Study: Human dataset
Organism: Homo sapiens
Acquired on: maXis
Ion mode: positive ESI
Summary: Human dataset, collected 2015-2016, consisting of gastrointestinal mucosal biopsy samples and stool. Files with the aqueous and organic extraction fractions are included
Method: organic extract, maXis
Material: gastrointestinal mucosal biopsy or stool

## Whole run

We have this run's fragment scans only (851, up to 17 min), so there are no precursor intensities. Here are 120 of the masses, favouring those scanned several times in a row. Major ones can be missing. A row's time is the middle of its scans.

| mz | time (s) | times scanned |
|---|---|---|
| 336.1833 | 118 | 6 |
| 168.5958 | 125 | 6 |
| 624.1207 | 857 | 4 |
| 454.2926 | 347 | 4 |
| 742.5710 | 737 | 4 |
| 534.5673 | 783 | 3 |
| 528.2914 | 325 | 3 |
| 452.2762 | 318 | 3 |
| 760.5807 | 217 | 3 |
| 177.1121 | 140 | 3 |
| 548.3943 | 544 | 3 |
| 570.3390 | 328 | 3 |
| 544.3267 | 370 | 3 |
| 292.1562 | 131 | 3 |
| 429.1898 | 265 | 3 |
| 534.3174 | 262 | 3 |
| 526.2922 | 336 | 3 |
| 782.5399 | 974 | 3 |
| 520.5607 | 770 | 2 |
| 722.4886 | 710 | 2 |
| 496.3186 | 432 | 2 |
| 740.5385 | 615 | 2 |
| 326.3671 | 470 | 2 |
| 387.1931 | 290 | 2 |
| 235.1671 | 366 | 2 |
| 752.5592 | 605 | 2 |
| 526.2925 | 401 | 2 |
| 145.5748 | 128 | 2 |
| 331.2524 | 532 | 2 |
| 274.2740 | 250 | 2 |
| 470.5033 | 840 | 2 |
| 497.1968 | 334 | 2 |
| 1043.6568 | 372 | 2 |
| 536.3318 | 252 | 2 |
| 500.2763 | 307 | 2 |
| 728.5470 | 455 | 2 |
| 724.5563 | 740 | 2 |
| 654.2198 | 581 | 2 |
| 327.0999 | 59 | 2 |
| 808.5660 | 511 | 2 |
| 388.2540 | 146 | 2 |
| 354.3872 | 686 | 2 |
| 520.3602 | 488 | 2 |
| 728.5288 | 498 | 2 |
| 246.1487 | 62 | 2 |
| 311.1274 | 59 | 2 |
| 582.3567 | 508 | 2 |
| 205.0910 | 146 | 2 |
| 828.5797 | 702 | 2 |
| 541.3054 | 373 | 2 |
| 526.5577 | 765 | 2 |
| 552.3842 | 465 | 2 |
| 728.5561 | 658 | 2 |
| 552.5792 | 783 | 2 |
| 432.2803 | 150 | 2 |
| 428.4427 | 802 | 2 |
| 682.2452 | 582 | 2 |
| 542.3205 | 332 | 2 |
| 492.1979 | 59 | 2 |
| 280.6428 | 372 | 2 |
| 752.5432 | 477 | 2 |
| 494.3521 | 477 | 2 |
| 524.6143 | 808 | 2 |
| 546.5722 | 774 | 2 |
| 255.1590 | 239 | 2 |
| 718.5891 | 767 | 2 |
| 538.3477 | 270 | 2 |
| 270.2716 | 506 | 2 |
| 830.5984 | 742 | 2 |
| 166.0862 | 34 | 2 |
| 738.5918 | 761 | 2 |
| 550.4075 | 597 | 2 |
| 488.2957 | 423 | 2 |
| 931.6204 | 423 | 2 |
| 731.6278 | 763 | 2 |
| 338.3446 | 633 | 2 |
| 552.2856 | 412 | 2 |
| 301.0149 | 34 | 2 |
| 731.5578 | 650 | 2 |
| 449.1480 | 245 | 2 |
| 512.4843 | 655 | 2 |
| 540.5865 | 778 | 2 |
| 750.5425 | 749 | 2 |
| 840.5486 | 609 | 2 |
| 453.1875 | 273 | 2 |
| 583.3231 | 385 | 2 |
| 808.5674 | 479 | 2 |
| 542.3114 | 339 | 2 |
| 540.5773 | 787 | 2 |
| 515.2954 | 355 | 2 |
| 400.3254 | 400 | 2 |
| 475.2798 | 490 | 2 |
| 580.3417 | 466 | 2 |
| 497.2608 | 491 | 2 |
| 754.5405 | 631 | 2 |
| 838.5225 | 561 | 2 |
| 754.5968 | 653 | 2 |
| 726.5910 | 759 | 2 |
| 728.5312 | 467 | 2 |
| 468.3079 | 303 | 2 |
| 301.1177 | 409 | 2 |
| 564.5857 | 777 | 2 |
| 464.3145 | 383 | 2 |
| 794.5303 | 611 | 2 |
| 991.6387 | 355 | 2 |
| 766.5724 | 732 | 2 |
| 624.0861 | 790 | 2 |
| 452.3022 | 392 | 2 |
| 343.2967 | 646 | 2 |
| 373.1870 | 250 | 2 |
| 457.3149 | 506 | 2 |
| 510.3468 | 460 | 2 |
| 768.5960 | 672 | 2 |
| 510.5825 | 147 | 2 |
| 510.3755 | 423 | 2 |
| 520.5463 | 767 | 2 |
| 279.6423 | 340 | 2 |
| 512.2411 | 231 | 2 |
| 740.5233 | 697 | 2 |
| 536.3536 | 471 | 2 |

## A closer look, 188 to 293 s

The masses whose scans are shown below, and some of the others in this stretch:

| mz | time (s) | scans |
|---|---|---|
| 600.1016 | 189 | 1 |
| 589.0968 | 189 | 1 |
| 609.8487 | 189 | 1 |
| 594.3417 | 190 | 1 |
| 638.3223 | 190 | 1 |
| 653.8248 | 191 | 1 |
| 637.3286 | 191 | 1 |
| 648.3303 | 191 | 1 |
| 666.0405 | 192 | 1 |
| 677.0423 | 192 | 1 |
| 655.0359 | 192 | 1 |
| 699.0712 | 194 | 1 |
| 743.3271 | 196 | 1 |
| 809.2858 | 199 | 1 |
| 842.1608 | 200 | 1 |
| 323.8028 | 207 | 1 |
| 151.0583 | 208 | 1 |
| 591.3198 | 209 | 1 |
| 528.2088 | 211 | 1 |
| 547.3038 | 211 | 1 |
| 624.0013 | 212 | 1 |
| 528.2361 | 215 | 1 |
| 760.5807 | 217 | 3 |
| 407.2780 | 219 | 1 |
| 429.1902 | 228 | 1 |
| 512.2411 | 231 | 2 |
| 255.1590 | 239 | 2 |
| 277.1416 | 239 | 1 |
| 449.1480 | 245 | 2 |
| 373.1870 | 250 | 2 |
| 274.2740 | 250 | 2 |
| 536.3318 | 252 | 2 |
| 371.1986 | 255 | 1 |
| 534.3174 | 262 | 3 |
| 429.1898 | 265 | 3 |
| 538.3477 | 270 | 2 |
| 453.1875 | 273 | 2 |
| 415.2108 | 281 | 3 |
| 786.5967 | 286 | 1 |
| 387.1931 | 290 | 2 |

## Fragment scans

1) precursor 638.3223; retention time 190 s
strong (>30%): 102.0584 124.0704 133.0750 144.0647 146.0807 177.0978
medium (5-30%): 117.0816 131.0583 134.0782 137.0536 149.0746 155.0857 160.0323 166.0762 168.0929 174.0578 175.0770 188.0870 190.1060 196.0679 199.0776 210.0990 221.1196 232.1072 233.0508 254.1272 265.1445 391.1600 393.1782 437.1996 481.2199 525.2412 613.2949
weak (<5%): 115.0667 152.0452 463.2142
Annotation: Formula only (level 4): C36H40FN7O3, [M+H]+.
Peak assignments: 393.1782 C27H22FN2+ | 391.1600 C27H20FN2+ | 221.1196 C11H14FN4+ | 199.0776 C10H12FO3+ | 188.0870 C12H11FN+ | 177.0978 C5H13N4O3+ | 175.0770 C8H12FO3+ | 168.0929 C8H11FN3+ | 166.0762 C8H9FN3+ | 149.0746 C10H10F+ | 146.0807 C6H12NO3+ | 144.0647 C6H10NO3+ | 133.0750 C8H9N2+ | 117.0816 C5H10FN2+ | 115.0667 C5H8FN2+

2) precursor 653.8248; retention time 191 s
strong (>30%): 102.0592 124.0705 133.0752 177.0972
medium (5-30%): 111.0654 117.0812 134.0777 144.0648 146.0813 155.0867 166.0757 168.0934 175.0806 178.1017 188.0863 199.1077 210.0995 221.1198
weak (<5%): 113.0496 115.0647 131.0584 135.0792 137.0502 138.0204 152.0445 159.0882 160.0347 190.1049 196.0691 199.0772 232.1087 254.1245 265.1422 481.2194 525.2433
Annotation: Fragments with one fitting formula: 146.0813 C6H12NO3+, 111.0654 C4H7N4+. Formula: undetermined. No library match.

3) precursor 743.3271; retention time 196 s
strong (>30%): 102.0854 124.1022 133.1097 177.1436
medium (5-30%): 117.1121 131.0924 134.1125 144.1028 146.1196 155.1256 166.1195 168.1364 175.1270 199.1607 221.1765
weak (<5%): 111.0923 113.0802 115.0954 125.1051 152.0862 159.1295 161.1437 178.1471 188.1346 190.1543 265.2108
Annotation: Fragments with one fitting formula: 144.1028 C7H14NO2+, 117.1121 C4H13N4+. Formula: undetermined. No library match.

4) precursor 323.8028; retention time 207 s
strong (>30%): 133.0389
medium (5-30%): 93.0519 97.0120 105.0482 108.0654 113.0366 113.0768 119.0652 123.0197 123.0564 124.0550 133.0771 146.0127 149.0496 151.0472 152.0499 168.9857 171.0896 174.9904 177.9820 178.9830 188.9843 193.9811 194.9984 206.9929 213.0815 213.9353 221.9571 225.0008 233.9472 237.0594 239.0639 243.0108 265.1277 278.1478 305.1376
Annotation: Fragments with one fitting formula: 108.0654 C3H10NO3+. Formula: undetermined. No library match.

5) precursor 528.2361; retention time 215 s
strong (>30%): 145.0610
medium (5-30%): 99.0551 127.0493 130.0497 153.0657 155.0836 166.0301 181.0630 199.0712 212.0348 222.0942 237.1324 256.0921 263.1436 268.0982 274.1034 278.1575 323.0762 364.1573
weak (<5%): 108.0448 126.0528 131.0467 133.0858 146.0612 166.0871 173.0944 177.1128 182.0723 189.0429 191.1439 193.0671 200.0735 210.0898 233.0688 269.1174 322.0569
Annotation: Likely formula C24H37N3O8S ([M+H]+, ion C24H38N3O8S+). Class: Carboxylic acids and derivatives.
Chance of each structure for C24H37N3O8S [M+H]+: CC(C)(C)c1cc(S(=O)CC(NC(=O)CCC(N)C(=O)O)C(=O)NCC(=O)O)cc(C(C)(C)C)c1O (in silico), p=0.21 | other, p=0.79
Peak assignments: 364.1573 C19H26NO4S+ | 323.0762 C15H15O8+ | 274.1034 C10H16N3O6+ | 222.0942 C12H16NOS+ | 199.0712 C8H11N2O4+ | 177.1128 C8H17O4+ | 153.0657 C7H9N2O2+ | 146.0612 C9H8NO+ | 145.0610 C5H9N2O3+ | 133.0858 C6H13O3+ | 130.0497 C5H8NO3+ | 127.0493 C5H7N2O2+ | 99.0551 C4H7N2O+

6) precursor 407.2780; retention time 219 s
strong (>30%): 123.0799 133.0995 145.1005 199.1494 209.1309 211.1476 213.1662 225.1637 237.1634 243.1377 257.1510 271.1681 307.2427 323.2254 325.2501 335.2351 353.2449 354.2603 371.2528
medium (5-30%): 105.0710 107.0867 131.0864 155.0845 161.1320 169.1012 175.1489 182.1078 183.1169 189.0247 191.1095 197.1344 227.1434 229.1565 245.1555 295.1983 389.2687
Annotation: The ion is C24H39O5+. Class: Steroids and steroid derivatives.
Chance of each structure for C24H38O5 [M+H]+: 3-alpha-7-beta-12-keto, CC(CCC(=O)O)C1CCC2C3C(O)CC4CC(O)CCC4(C)C3CC(=O)C12C, p=0.11 | other, p=0.89
Peak assignments: 389.2687 C24H37O4+ (loss of H2O) | 353.2449 C24H33O2+ (loss of 3 H2O) | 335.2351 C24H31O+ | 325.2501 C23H33O+ | 307.2427 C23H31+ | 229.1565 C16H21O+ | 211.1476 C16H19+ | 209.1309 C16H17+ | 199.1494 C15H19+ | 183.1169 C14H15+ | 175.1489 C13H19+ | 169.1012 C13H13+ | 161.1320 C12H17+ | 155.0845 C12H11+ | 145.1005 C11H13+ | 131.0864 C10H11+ | 123.0799 C8H11O+ | 107.0867 C8H11+ | 105.0710 C8H9+

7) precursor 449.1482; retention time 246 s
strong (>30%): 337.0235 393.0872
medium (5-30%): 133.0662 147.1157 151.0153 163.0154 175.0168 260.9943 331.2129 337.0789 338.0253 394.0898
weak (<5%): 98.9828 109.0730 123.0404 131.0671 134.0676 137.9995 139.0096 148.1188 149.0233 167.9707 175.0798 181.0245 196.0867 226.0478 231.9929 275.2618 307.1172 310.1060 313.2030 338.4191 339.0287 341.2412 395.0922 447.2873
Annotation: Tentative composition C19H31O8P2+. This scan alone may not settle the call.
Chance of each structure for C19H30O8P2 [M+H]+: CC(C)(C)c1ccc(OP2(=O)OCC3(COP(=O)(O)OC3)CO2)c(C(C)(C)C)c1, p=0.32 | other, p=0.68
Peak assignments: 393.0872 C15H23O8P2+ (loss of C4H8) | 337.0235 C11H15O8P2+ | 260.9943 C5H11O8P2+ | 181.0245 C5H10O5P+ | 163.0154 C5H8O4P+ | 151.0153 C4H8O4P+ | 147.1157 C11H15+

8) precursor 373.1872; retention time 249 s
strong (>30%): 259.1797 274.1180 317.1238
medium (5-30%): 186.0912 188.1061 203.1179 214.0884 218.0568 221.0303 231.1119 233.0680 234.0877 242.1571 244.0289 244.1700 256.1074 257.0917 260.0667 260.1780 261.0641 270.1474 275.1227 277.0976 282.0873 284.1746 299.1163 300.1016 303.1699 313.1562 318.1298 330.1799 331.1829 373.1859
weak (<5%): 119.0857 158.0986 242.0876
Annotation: Reads as calcium adduct ion (CaC15H31N3O5+).

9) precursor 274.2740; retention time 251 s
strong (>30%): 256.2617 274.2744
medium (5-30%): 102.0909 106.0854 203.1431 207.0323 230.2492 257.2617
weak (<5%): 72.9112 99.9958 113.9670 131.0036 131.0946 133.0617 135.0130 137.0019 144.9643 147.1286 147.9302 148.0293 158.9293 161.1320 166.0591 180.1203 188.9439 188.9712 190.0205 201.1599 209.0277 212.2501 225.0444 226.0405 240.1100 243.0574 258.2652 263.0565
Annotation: Tentative composition C16H36NO2+.

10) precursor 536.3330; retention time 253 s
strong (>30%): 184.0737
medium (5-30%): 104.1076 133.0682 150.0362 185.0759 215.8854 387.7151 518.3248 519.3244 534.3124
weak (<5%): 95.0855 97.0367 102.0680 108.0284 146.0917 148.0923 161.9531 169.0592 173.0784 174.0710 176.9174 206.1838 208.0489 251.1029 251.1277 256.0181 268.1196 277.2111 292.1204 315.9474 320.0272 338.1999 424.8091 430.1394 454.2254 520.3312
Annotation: Tentatively CCCCCC=CCC=CCCCCCCCC(=O)OCC(COP(=O)([O-])OCC[N+](C)(C)C)OO or a related isomer (C26H50NO8P, [M+H]+). Class: Glycerophospholipids.
Peak assignments: 518.3248 C26H49NO7P+ (loss of H2O) | 268.1196 C13H18NO5+ | 251.1277 C14H19O4+ | 251.1029 C10H20O5P+ | 108.0284 C2H6NO4+ | 104.1076 C5H14NO+ | 95.0855 C7H11+

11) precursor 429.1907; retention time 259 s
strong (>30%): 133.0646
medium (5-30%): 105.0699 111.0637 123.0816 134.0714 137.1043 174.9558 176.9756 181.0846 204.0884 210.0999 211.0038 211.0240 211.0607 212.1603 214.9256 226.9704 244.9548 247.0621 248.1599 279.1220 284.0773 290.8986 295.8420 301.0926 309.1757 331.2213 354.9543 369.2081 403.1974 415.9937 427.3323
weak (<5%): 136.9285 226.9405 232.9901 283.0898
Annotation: Tentative composition C24H29O7+.
Peak assignments: 279.1220 C15H19O5+ | 211.0607 C10H11O5+ | 211.0240 C9H7O6+ | 181.0846 C10H13O3+ | 133.0646 C9H9O+ | 123.0816 C8H11O+ | 105.0699 C8H9+

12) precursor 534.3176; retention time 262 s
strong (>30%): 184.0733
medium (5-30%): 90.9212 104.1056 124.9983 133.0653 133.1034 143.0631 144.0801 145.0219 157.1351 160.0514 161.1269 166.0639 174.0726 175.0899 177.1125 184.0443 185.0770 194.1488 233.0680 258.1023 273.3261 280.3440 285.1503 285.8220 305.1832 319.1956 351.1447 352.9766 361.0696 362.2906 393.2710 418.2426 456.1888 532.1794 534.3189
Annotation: Tentative composition C26H49NO8P+. Class: Glycerophospholipids.
Peak assignments: 534.3189 C26H49NO8P+ precursor | 362.2906 C19H40NO5+ | 177.1125 C8H17O4+ | 144.0801 C10H10N+ | 133.0653 C9H9O+ | 124.9983 C2H6O4P+ | 104.1056 C5H14NO+

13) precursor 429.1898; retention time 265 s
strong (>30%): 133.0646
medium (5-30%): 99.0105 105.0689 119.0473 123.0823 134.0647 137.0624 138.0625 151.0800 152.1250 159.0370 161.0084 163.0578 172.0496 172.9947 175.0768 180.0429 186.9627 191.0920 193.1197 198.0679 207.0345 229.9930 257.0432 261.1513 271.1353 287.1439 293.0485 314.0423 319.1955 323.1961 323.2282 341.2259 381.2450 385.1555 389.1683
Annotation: Tentative composition C24H29O7+. This scan alone may not settle the call.
Peak assignments: 287.1439 C21H19O+ | 257.0432 C14H9O5+ | 191.0920 C8H15O5+ | 161.0084 C5H5O6+ | 133.0646 C9H9O+ | 105.0689 C8H9+

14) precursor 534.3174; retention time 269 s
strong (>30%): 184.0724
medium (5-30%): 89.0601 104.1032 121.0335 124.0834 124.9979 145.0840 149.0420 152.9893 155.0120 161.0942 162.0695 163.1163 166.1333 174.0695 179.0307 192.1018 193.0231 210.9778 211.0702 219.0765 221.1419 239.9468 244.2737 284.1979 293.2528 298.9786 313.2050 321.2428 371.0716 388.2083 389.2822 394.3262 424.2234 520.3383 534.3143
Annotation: Tentatively the lipid PC 18:2 (C26H48NO8P, [M+H]+).
Peak assignments: 534.3143 C26H49NO8P+ precursor | 389.2822 C21H42O4P+ | 388.2083 C15H35NO8P+ | 321.2428 C20H33O3+ | 284.1979 C12H31NO4P+ | 219.0765 C9H16O4P+ | 192.1018 C11H14NO2+ | 89.0601 C4H9O2+

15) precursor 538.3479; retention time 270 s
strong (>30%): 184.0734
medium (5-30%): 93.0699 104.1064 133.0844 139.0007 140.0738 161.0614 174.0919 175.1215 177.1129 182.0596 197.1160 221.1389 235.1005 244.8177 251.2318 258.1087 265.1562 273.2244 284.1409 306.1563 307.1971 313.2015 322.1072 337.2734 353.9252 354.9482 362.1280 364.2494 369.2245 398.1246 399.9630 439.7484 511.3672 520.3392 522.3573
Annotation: Tentatively the lipid LPC 18:1;O (C26H52NO8P, [M+H]+).
Peak assignments: 520.3392 C26H51NO7P+ (loss of H2O) | 337.2734 C21H37O3+ | 313.2015 C17H29O5+ | 258.1087 C8H21NO6P+ | 221.1389 C10H21O5+ | 197.1160 C11H17O3+ | 182.0596 C12H8NO+ | 177.1129 C8H17O4+ | 174.0919 C11H12NO+ | 104.1064 C5H14NO+ | 93.0699 C7H9+

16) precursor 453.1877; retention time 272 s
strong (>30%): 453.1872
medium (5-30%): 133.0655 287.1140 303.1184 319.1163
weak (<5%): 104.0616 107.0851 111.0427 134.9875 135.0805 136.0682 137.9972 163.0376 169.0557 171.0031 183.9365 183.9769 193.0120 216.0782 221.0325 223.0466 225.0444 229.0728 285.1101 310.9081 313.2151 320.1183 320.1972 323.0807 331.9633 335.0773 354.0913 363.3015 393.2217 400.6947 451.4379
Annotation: Tentative composition C24H30NaO7+. This scan alone may not settle the call.
Peak assignments: 453.1872 C24H30NaO7+ precursor | 303.1184 C15H20NaO5+ | 287.1140 C13H19O7+ | 135.0805 C9H11O+ | 133.0655 C9H9O+ | 107.0851 C8H11+

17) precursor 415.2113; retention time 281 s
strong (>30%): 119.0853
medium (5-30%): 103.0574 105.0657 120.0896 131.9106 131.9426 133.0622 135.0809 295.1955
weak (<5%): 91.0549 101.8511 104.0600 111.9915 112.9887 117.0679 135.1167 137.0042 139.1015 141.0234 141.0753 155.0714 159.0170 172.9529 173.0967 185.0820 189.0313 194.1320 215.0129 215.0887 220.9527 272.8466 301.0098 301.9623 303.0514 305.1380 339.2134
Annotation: Tentative composition C24H31O6+. This scan alone may not settle the call.
Peak assignments: 305.1380 C17H21O5+ | 185.0820 C9H13O4+ | 155.0714 C8H11O3+ | 135.0809 C9H11O+ | 119.0853 C9H11+

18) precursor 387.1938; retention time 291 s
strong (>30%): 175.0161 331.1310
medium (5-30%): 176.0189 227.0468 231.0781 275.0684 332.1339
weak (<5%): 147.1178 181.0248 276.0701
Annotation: Tentative composition C19H32O6P+.
Chance of each structure for C19H31O6P [M+H]+: CC(C)(C)c1ccc(OP2(=O)OCC(CO)(CO)CO2)c(C(C)(C)C)c1 (in silico), p=0.18 | other, p=0.82
Peak assignments: 331.1310 C15H24O6P+ (loss of C4H8) | 275.0684 C11H16O6P+ | 231.0781 C10H16O4P+ | 227.0468 C10H12O4P+ | 175.0161 C6H8O4P+

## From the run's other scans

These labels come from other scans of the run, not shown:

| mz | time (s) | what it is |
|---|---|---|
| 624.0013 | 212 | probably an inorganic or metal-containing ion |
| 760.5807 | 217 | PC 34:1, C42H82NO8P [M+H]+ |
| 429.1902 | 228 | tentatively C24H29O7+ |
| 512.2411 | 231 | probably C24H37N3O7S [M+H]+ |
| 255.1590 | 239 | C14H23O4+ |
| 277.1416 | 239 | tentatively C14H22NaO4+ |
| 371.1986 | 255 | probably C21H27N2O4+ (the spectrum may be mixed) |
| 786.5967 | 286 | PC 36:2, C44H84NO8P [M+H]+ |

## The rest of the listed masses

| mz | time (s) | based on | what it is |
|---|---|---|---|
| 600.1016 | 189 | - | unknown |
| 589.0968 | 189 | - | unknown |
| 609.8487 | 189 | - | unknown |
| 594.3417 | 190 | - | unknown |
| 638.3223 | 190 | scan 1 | probably C36H40FN7O3 [M+H]+ |
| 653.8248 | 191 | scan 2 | unknown |
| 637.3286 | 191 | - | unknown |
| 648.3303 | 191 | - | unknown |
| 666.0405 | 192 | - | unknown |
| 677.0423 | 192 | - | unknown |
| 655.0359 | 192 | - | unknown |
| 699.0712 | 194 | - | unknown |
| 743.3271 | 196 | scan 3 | unknown |
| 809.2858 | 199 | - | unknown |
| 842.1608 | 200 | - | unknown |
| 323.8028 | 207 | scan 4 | unknown |
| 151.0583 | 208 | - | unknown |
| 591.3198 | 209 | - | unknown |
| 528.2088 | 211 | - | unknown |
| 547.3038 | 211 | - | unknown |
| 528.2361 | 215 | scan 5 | probably C24H37N3O8S [M+H]+ |
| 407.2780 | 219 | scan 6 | C24H39O5+ |
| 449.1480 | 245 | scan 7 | tentatively C19H31O8P2+ |
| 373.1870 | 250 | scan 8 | probably a calcium adduct ion |
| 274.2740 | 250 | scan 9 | tentatively C16H36NO2+ |
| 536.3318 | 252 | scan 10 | tentatively CCCCCC=CCC=CCCCCCCCC(=O)OCC(COP(=O)([O-])OCC[N+](C)(C)C)OO or an isomer, C26H50NO8P [M+H]+ |
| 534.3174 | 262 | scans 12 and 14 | tentatively PC 18:2, C26H48NO8P [M+H]+ |
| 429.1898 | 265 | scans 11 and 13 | tentatively C24H29O7+ |
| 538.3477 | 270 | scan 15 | tentatively LPC 18:1;O, C26H52NO8P [M+H]+ |
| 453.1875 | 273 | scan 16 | tentatively C24H30NaO7+ |
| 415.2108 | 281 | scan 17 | tentatively C24H31O6+ |
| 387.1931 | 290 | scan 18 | tentatively C19H32O6P+ |